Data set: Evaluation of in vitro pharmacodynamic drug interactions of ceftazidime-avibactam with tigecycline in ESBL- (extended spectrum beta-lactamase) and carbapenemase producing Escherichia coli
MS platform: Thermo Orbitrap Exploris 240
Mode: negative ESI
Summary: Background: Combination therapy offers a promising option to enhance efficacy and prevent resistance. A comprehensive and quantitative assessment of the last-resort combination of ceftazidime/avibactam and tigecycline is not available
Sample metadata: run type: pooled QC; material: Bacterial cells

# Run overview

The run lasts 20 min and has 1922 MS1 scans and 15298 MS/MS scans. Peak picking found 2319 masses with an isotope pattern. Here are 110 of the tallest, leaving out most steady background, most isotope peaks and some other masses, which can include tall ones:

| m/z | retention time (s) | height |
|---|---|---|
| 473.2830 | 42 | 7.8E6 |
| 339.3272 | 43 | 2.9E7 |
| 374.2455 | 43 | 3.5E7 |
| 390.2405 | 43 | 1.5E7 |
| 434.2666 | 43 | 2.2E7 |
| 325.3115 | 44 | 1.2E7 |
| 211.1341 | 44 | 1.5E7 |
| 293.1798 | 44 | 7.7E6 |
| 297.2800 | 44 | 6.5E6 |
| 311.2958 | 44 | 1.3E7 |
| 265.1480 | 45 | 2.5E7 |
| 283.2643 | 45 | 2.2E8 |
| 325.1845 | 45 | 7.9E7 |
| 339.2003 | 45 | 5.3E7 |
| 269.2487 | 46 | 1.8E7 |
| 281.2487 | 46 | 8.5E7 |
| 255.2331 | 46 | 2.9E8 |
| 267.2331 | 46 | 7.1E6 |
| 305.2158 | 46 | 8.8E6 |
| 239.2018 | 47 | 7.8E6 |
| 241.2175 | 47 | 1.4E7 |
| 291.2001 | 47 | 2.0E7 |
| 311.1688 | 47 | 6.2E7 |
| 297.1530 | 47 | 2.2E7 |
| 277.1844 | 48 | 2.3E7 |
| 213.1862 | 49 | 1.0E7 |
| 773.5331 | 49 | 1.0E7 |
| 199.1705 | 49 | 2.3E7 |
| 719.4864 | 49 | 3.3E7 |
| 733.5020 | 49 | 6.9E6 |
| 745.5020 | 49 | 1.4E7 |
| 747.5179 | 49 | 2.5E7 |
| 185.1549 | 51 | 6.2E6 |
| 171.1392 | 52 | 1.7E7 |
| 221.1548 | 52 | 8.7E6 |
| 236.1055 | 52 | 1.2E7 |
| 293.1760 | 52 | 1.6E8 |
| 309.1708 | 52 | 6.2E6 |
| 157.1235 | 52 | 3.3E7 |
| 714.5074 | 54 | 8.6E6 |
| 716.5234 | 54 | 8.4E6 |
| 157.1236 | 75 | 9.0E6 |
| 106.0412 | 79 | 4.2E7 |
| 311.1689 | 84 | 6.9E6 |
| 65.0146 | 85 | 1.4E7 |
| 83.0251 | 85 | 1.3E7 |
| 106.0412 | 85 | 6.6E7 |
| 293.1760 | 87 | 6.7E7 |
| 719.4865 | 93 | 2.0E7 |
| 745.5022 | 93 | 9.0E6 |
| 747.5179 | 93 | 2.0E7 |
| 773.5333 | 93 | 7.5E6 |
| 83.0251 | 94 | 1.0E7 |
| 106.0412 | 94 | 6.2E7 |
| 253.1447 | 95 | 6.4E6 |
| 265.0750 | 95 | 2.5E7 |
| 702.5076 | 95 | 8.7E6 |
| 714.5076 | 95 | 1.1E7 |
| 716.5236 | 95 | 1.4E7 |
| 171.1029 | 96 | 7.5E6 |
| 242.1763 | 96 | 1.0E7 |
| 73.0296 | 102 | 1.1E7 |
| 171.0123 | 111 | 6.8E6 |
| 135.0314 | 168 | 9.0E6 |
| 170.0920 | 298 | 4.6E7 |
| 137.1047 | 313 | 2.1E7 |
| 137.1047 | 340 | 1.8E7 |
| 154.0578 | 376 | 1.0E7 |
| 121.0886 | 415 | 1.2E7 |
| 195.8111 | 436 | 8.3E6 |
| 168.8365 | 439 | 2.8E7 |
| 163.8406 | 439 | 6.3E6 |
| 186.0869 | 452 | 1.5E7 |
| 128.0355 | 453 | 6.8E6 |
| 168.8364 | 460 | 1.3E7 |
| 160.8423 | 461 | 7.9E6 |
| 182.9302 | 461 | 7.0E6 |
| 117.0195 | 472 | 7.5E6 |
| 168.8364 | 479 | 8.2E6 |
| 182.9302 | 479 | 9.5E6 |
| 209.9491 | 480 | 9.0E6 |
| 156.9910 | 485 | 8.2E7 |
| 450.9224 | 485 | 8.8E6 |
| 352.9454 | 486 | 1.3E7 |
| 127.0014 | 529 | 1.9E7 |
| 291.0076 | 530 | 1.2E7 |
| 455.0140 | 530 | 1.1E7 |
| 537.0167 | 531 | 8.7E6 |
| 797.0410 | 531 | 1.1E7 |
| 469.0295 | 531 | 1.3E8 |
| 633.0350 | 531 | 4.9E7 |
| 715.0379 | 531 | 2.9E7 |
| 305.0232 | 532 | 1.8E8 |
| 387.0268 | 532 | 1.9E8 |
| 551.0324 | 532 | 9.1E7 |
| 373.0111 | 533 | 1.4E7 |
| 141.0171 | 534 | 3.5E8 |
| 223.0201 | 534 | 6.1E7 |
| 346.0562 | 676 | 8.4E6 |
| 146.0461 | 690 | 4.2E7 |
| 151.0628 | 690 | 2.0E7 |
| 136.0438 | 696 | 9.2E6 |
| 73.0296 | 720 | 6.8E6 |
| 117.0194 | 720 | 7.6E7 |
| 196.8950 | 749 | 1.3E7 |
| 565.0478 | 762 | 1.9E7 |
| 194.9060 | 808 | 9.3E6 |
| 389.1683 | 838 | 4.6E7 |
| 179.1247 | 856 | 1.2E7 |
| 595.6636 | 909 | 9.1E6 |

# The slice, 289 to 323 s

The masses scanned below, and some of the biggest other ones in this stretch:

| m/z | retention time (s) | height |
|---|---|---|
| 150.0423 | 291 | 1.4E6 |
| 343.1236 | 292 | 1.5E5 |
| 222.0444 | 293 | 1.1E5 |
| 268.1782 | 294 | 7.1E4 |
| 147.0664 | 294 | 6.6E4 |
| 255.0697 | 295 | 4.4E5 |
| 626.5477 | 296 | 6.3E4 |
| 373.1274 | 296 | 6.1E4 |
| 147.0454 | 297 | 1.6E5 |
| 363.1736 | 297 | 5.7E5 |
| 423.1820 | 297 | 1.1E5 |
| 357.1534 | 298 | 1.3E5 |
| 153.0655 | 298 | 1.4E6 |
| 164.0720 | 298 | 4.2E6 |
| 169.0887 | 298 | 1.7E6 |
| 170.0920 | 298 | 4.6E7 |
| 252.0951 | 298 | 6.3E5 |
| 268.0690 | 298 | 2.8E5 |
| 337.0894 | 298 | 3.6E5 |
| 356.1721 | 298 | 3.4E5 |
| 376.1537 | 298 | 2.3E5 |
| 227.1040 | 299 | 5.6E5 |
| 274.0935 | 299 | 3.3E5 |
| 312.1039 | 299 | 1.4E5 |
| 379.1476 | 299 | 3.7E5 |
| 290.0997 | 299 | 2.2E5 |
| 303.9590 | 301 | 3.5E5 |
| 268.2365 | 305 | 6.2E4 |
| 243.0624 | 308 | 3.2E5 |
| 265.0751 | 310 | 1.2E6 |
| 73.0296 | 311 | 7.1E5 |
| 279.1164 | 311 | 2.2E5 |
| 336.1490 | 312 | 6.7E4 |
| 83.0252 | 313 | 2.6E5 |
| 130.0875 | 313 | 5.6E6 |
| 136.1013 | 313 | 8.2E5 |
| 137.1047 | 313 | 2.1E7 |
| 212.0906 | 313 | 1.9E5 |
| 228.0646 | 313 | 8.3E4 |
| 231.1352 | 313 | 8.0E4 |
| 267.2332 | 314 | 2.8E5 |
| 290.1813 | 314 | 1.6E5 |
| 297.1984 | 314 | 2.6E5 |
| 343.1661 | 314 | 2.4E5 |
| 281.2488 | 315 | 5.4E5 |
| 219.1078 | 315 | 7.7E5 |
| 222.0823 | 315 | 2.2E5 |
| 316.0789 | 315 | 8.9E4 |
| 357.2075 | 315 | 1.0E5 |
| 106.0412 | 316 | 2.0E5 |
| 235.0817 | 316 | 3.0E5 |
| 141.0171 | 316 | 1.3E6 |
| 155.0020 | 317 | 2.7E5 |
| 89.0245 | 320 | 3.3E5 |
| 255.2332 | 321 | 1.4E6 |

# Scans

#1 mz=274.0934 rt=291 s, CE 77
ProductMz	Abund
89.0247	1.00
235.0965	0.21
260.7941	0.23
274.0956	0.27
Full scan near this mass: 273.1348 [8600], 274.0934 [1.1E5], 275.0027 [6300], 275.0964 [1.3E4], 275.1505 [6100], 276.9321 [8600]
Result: Likely formula C11H17NO7 ([M-H]-, ion C11H16NO7-).
Assigned peaks:
- 89.0247: C3H5O3-
- 274.0956: C11H16NO7- (precursor)
Structure candidates for C11H17NO7 [M-H]-, most likely first:
- CC(O)=NC1C2OCC(O2)C(O)C1OC(C)C(=O)O: 0.48
- CC(=O)NC1C2COC(O2)C(O)C1OC(C)C(=O)O: 0.06
- not listed: 0.46

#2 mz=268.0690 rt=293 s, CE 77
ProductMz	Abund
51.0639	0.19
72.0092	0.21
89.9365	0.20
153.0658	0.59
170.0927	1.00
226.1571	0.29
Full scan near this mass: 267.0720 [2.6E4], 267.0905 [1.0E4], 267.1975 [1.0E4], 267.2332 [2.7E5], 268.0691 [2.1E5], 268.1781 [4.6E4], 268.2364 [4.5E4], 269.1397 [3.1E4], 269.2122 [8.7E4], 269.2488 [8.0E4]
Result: Losses from the precursor: H3PO4 to 170.0927.

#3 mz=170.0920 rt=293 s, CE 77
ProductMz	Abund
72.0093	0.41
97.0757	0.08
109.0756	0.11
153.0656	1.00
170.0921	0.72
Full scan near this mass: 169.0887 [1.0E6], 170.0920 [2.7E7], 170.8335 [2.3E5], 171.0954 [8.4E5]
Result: Losses from the precursor: NH3 to 153.0656.

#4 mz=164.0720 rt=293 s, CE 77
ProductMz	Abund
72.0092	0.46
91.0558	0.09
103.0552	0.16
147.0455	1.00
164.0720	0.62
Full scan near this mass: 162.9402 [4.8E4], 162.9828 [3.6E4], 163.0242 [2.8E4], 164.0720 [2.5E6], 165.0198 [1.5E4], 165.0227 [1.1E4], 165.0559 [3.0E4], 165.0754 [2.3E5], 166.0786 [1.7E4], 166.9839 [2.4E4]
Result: [M-H]- of C9H11NO2: Phenylalanine, NC(Cc1ccccc1)C(=O)O. Class: Carboxylic acids and derivatives.
Assigned peaks:
- 72.0092: C2H2NO2- (loss of C7H8)
- 91.0558: C7H7- (*Cc1ccccc1)
- 103.0552: C8H7- (loss of CH3NO2)
- 147.0455: C9H7O2- (loss of NH3)
- 164.0720: C9H10NO2- (precursor)
Structure candidates for C9H11NO2 [M-H]-, most likely first:
- Phenylalanine, NC(Cc1ccccc1)C(=O)O: 0.97
- not listed: 0.03

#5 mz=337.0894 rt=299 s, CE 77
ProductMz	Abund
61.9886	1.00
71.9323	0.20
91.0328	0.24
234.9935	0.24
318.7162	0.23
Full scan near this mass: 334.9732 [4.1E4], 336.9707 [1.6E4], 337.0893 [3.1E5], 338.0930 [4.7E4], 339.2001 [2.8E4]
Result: Comes out with scan 1, and together they fit one molecule, C11H17NO7, as [M-H]- there and [M+NO3]- here. Without that clue: Formula candidates: C11H17N2O10- 0.13.

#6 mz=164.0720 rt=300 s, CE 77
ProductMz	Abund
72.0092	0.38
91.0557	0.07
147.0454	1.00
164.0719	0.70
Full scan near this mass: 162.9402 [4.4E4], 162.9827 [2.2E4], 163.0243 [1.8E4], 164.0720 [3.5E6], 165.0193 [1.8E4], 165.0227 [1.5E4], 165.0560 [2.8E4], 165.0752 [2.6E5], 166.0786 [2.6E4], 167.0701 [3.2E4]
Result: [M-H]- of C9H11NO2: Phenylalanine, NC(Cc1ccccc1)C(=O)O. Class: Carboxylic acids and derivatives.
Assigned peaks:
- 72.0092: C2H2NO2- (loss of C7H8)
- 91.0557: C7H7- (*Cc1ccccc1)
- 147.0454: C9H7O2- (loss of NH3)
- 164.0719: C9H10NO2- (precursor)
Structure candidates for C9H11NO2 [M-H]-, most likely first:
- Phenylalanine, NC(Cc1ccccc1)C(=O)O: 0.97
- not listed: 0.03

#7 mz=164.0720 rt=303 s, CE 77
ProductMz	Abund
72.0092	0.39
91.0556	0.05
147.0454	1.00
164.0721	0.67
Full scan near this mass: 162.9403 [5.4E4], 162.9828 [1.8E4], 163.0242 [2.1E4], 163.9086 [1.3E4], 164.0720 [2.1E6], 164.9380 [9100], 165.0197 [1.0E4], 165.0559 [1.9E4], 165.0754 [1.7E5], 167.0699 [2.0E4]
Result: [M-H]- of C9H11NO2: Phenylalanine, NC(Cc1ccccc1)C(=O)O. Class: Carboxylic acids and derivatives.
Assigned peaks:
- 72.0092: C2H2NO2- (loss of C7H8)
- 91.0556: C7H7- (*Cc1ccccc1)
- 147.0454: C9H7O2- (loss of NH3)
- 164.0721: C9H10NO2- (precursor)
Structure candidates for C9H11NO2 [M-H]-, most likely first:
- Phenylalanine, NC(Cc1ccccc1)C(=O)O: 0.97
- not listed: 0.03

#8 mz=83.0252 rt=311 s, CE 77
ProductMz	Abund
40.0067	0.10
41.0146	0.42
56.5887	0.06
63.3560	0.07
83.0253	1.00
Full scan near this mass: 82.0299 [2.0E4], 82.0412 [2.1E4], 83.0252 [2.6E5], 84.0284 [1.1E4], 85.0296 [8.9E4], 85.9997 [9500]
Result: Likely formula C3H4N2O ([M-H]-, ion C3H3N2O-).
Structure candidates for C3H4N2O [M-H]-, most likely first:
- N-cyanoacetamide, CC(=O)NC#N: 0.45
- not listed: 0.55

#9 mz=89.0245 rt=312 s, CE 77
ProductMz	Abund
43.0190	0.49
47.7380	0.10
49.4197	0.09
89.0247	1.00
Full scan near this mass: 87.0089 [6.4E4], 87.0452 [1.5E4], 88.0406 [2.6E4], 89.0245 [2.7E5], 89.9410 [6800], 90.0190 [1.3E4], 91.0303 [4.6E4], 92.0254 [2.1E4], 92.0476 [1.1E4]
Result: The ion is C3H5O3-. A better scan would help confirm this.
Assigned peaks:
- 43.0190: C2H3O- (loss of CH2O2)
- 89.0247: C3H5O3- (precursor)

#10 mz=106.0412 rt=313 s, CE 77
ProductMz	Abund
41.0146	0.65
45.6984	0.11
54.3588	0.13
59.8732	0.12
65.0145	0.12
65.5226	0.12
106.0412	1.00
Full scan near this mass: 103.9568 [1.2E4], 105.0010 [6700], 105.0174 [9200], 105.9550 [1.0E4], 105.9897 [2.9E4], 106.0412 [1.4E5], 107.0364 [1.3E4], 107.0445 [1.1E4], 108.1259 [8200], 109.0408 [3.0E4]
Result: Likely formula C5H5N3 ([M-H]-, ion C5H4N3-).
Assigned peaks:
- 65.0145: C3HN2- (loss of C2H3N)
- 106.0412: C5H4N3- (precursor)
Structure candidates for C5H5N3 [M-H]-, most likely first:
- 5-ethynyl-1H-imidazol-2-amine, C#Cc1cnc(N)[nH]1: 0.11
- CC(CC#N)=NC#N (in silico): 0.04
- not listed: 0.85

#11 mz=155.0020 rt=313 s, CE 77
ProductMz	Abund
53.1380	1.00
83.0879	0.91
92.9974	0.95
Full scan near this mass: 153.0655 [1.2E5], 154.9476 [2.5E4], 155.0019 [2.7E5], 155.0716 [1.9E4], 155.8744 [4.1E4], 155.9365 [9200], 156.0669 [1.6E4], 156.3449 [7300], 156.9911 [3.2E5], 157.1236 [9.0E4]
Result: Best ion formula, uncertain: C3H7O5S-. This ion alone may not settle the call. Much of the strong signal is not assigned to this ion.

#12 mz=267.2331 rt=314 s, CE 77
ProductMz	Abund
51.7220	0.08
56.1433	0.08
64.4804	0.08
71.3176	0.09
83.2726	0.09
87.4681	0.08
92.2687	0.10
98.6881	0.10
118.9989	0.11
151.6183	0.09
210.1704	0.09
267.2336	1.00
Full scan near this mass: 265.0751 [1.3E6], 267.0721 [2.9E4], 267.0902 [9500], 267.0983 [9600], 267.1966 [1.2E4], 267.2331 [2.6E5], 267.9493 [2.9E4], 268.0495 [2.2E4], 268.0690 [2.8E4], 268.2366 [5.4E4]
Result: Best ion formula, uncertain: C17H31O2-. A better scan would help confirm this.

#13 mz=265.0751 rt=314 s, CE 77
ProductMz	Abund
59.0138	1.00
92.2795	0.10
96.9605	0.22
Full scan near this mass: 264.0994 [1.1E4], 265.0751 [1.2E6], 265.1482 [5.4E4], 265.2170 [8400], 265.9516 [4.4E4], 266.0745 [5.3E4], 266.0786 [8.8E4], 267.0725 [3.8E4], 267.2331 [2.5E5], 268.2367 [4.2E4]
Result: Likely formula C10H18O6S ([M-H]-, ion C10H17O6S-). A better scan would help confirm this.
Assigned peaks:
- 59.0138: C2H3O2-
- 96.9605: HO4S-

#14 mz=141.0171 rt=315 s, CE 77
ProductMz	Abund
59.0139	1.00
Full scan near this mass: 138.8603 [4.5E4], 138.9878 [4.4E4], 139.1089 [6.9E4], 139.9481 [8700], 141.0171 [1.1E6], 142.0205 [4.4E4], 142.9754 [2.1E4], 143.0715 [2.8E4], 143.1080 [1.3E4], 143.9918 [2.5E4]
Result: Best ion formula, uncertain: C4H6NaO4-. This ion alone may not settle the call.
Assigned peaks:
- 59.0139: C2H3O2- (loss of C2H3NaO2)

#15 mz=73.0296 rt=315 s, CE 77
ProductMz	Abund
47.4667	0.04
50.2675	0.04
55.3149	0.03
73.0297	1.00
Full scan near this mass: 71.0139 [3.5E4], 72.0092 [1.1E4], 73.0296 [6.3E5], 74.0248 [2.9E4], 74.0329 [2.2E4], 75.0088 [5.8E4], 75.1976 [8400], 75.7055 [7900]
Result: The ion is C3H5O2-. A better scan would help confirm this.

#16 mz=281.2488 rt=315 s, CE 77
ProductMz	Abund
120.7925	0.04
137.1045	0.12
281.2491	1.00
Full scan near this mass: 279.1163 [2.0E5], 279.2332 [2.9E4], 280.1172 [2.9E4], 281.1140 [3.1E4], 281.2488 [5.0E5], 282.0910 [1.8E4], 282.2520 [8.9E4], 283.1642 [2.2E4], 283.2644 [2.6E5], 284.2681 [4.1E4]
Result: The ion is C18H33O2-. A better scan would help confirm this.

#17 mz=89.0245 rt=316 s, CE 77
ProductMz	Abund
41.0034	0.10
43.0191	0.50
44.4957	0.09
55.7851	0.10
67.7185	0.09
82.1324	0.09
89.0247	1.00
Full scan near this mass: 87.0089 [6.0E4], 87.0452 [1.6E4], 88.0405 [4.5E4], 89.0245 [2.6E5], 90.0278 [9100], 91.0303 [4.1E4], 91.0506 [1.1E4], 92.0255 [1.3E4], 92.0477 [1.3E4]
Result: The ion is C3H5O3-.
Assigned peaks:
- 41.0034: C2HO- (loss of CH4O2)
- 43.0191: C2H3O- (loss of CH2O2)
- 89.0247: C3H5O3- (precursor)

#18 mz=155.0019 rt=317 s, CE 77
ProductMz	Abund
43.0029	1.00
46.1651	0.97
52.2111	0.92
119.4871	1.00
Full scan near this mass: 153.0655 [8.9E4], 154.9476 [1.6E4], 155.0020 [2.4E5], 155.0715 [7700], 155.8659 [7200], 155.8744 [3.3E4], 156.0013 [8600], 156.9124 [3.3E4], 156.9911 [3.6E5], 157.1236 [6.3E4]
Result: Best ion formula, uncertain: C3H7O5S-. This ion alone may not settle the call. Much of the strong signal is not assigned to this ion.

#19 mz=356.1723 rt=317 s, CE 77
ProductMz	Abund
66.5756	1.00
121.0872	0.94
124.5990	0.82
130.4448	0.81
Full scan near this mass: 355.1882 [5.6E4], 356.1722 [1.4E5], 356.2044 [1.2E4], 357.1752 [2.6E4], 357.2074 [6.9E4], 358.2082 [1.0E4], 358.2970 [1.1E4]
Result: Best ion formula, uncertain: C17H26NO7-. A better scan would help confirm this. Much of the strong signal is not assigned to this ion.

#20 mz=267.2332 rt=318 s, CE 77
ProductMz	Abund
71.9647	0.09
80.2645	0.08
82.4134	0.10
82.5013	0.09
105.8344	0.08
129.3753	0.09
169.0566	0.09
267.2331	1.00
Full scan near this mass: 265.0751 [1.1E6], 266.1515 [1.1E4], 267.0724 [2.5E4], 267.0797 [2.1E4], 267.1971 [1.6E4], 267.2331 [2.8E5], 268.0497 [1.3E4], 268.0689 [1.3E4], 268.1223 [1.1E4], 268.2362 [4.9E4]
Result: Best ion formula, uncertain: C17H31O2-. A better scan would help confirm this.

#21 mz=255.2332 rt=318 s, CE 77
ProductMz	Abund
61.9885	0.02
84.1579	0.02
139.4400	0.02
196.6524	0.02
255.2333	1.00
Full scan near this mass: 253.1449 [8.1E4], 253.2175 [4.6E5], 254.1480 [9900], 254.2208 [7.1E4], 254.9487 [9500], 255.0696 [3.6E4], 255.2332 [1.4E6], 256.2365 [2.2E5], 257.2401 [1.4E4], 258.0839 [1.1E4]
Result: The ion is C16H31O2-. A better scan would help confirm this.

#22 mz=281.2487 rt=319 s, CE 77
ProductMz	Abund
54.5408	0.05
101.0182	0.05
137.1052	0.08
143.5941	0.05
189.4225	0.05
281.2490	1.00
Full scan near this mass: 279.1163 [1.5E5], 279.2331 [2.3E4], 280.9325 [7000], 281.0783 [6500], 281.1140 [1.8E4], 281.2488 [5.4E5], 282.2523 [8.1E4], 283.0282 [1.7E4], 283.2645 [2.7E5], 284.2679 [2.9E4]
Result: The ion is C18H33O2-. A better scan would help confirm this.

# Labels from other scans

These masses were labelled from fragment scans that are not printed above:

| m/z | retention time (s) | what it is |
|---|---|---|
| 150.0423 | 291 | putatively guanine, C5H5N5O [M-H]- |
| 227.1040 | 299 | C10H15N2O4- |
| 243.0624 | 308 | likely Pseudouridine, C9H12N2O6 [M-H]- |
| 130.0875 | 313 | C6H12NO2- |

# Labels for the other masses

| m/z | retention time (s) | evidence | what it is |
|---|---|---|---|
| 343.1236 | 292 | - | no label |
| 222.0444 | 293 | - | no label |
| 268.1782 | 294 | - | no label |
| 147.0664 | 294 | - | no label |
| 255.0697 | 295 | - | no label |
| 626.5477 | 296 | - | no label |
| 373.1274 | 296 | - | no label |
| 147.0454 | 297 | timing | probably an in-source fragment of the molecule that gives 164.0720 (Phenylalanine) |
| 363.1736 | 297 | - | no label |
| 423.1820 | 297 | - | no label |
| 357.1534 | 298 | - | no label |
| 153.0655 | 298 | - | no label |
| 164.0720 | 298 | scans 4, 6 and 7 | Phenylalanine, C9H11NO2 [M-H]- |
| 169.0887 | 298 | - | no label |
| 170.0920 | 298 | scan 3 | no label |
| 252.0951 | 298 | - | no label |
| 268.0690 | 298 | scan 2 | no label |
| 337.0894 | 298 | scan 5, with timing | probably [M+NO3]- of the molecule that gives 274.0935 (C11H17NO7) |
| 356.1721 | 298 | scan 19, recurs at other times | tentatively C17H26NO7- (the spectrum may be mixed) (perhaps background, or a peak's tail) |
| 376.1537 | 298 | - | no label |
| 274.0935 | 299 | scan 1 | probably C11H17NO7 [M-H]- |
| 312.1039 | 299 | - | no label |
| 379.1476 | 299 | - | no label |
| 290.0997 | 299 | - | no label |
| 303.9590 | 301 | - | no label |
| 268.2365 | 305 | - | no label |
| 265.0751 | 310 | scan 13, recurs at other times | probably C10H18O6S [M-H]- (perhaps background, or a peak's tail) |
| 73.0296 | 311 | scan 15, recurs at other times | probably C3H5O2- (perhaps background, or a peak's tail) |
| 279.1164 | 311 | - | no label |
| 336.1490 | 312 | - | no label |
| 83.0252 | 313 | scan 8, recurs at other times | probably C3H4N2O [M-H]- (perhaps background, or a peak's tail) |
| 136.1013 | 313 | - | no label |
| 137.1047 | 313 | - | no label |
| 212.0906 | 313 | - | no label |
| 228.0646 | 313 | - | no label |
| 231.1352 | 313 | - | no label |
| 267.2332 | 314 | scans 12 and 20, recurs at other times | tentatively C17H31O2- (perhaps background, or a peak's tail) |
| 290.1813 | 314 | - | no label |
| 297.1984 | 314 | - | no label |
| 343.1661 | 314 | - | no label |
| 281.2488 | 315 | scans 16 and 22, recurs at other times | probably C18H33O2- (perhaps background, or a peak's tail) |
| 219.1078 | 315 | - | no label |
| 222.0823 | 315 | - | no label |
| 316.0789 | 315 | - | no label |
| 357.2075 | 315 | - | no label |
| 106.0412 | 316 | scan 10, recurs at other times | probably C5H5N3 [M-H]- (perhaps background, or a peak's tail) |
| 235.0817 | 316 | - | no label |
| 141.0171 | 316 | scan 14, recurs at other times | tentatively C4H6NaO4- (perhaps background, or a peak's tail) |
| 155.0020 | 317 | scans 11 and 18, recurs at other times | tentatively C3H7O5S- (the spectrum may be mixed) (perhaps background, or a peak's tail) |
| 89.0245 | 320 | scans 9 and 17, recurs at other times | probably C3H5O3- (perhaps background, or a peak's tail) |
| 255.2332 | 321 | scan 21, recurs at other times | probably C16H31O2- (perhaps background, or a peak's tail) |

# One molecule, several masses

- At 298 s, 2 masses probably come from one molecule, Phenylalanine (C9H11NO2): 164.0720 [M-H]- and 147.0454 fragment.
- At 299 s, 2 masses probably come from one molecule, C11H17NO7: 274.0935 [M-H]- and 337.0894 [M+NO3]-.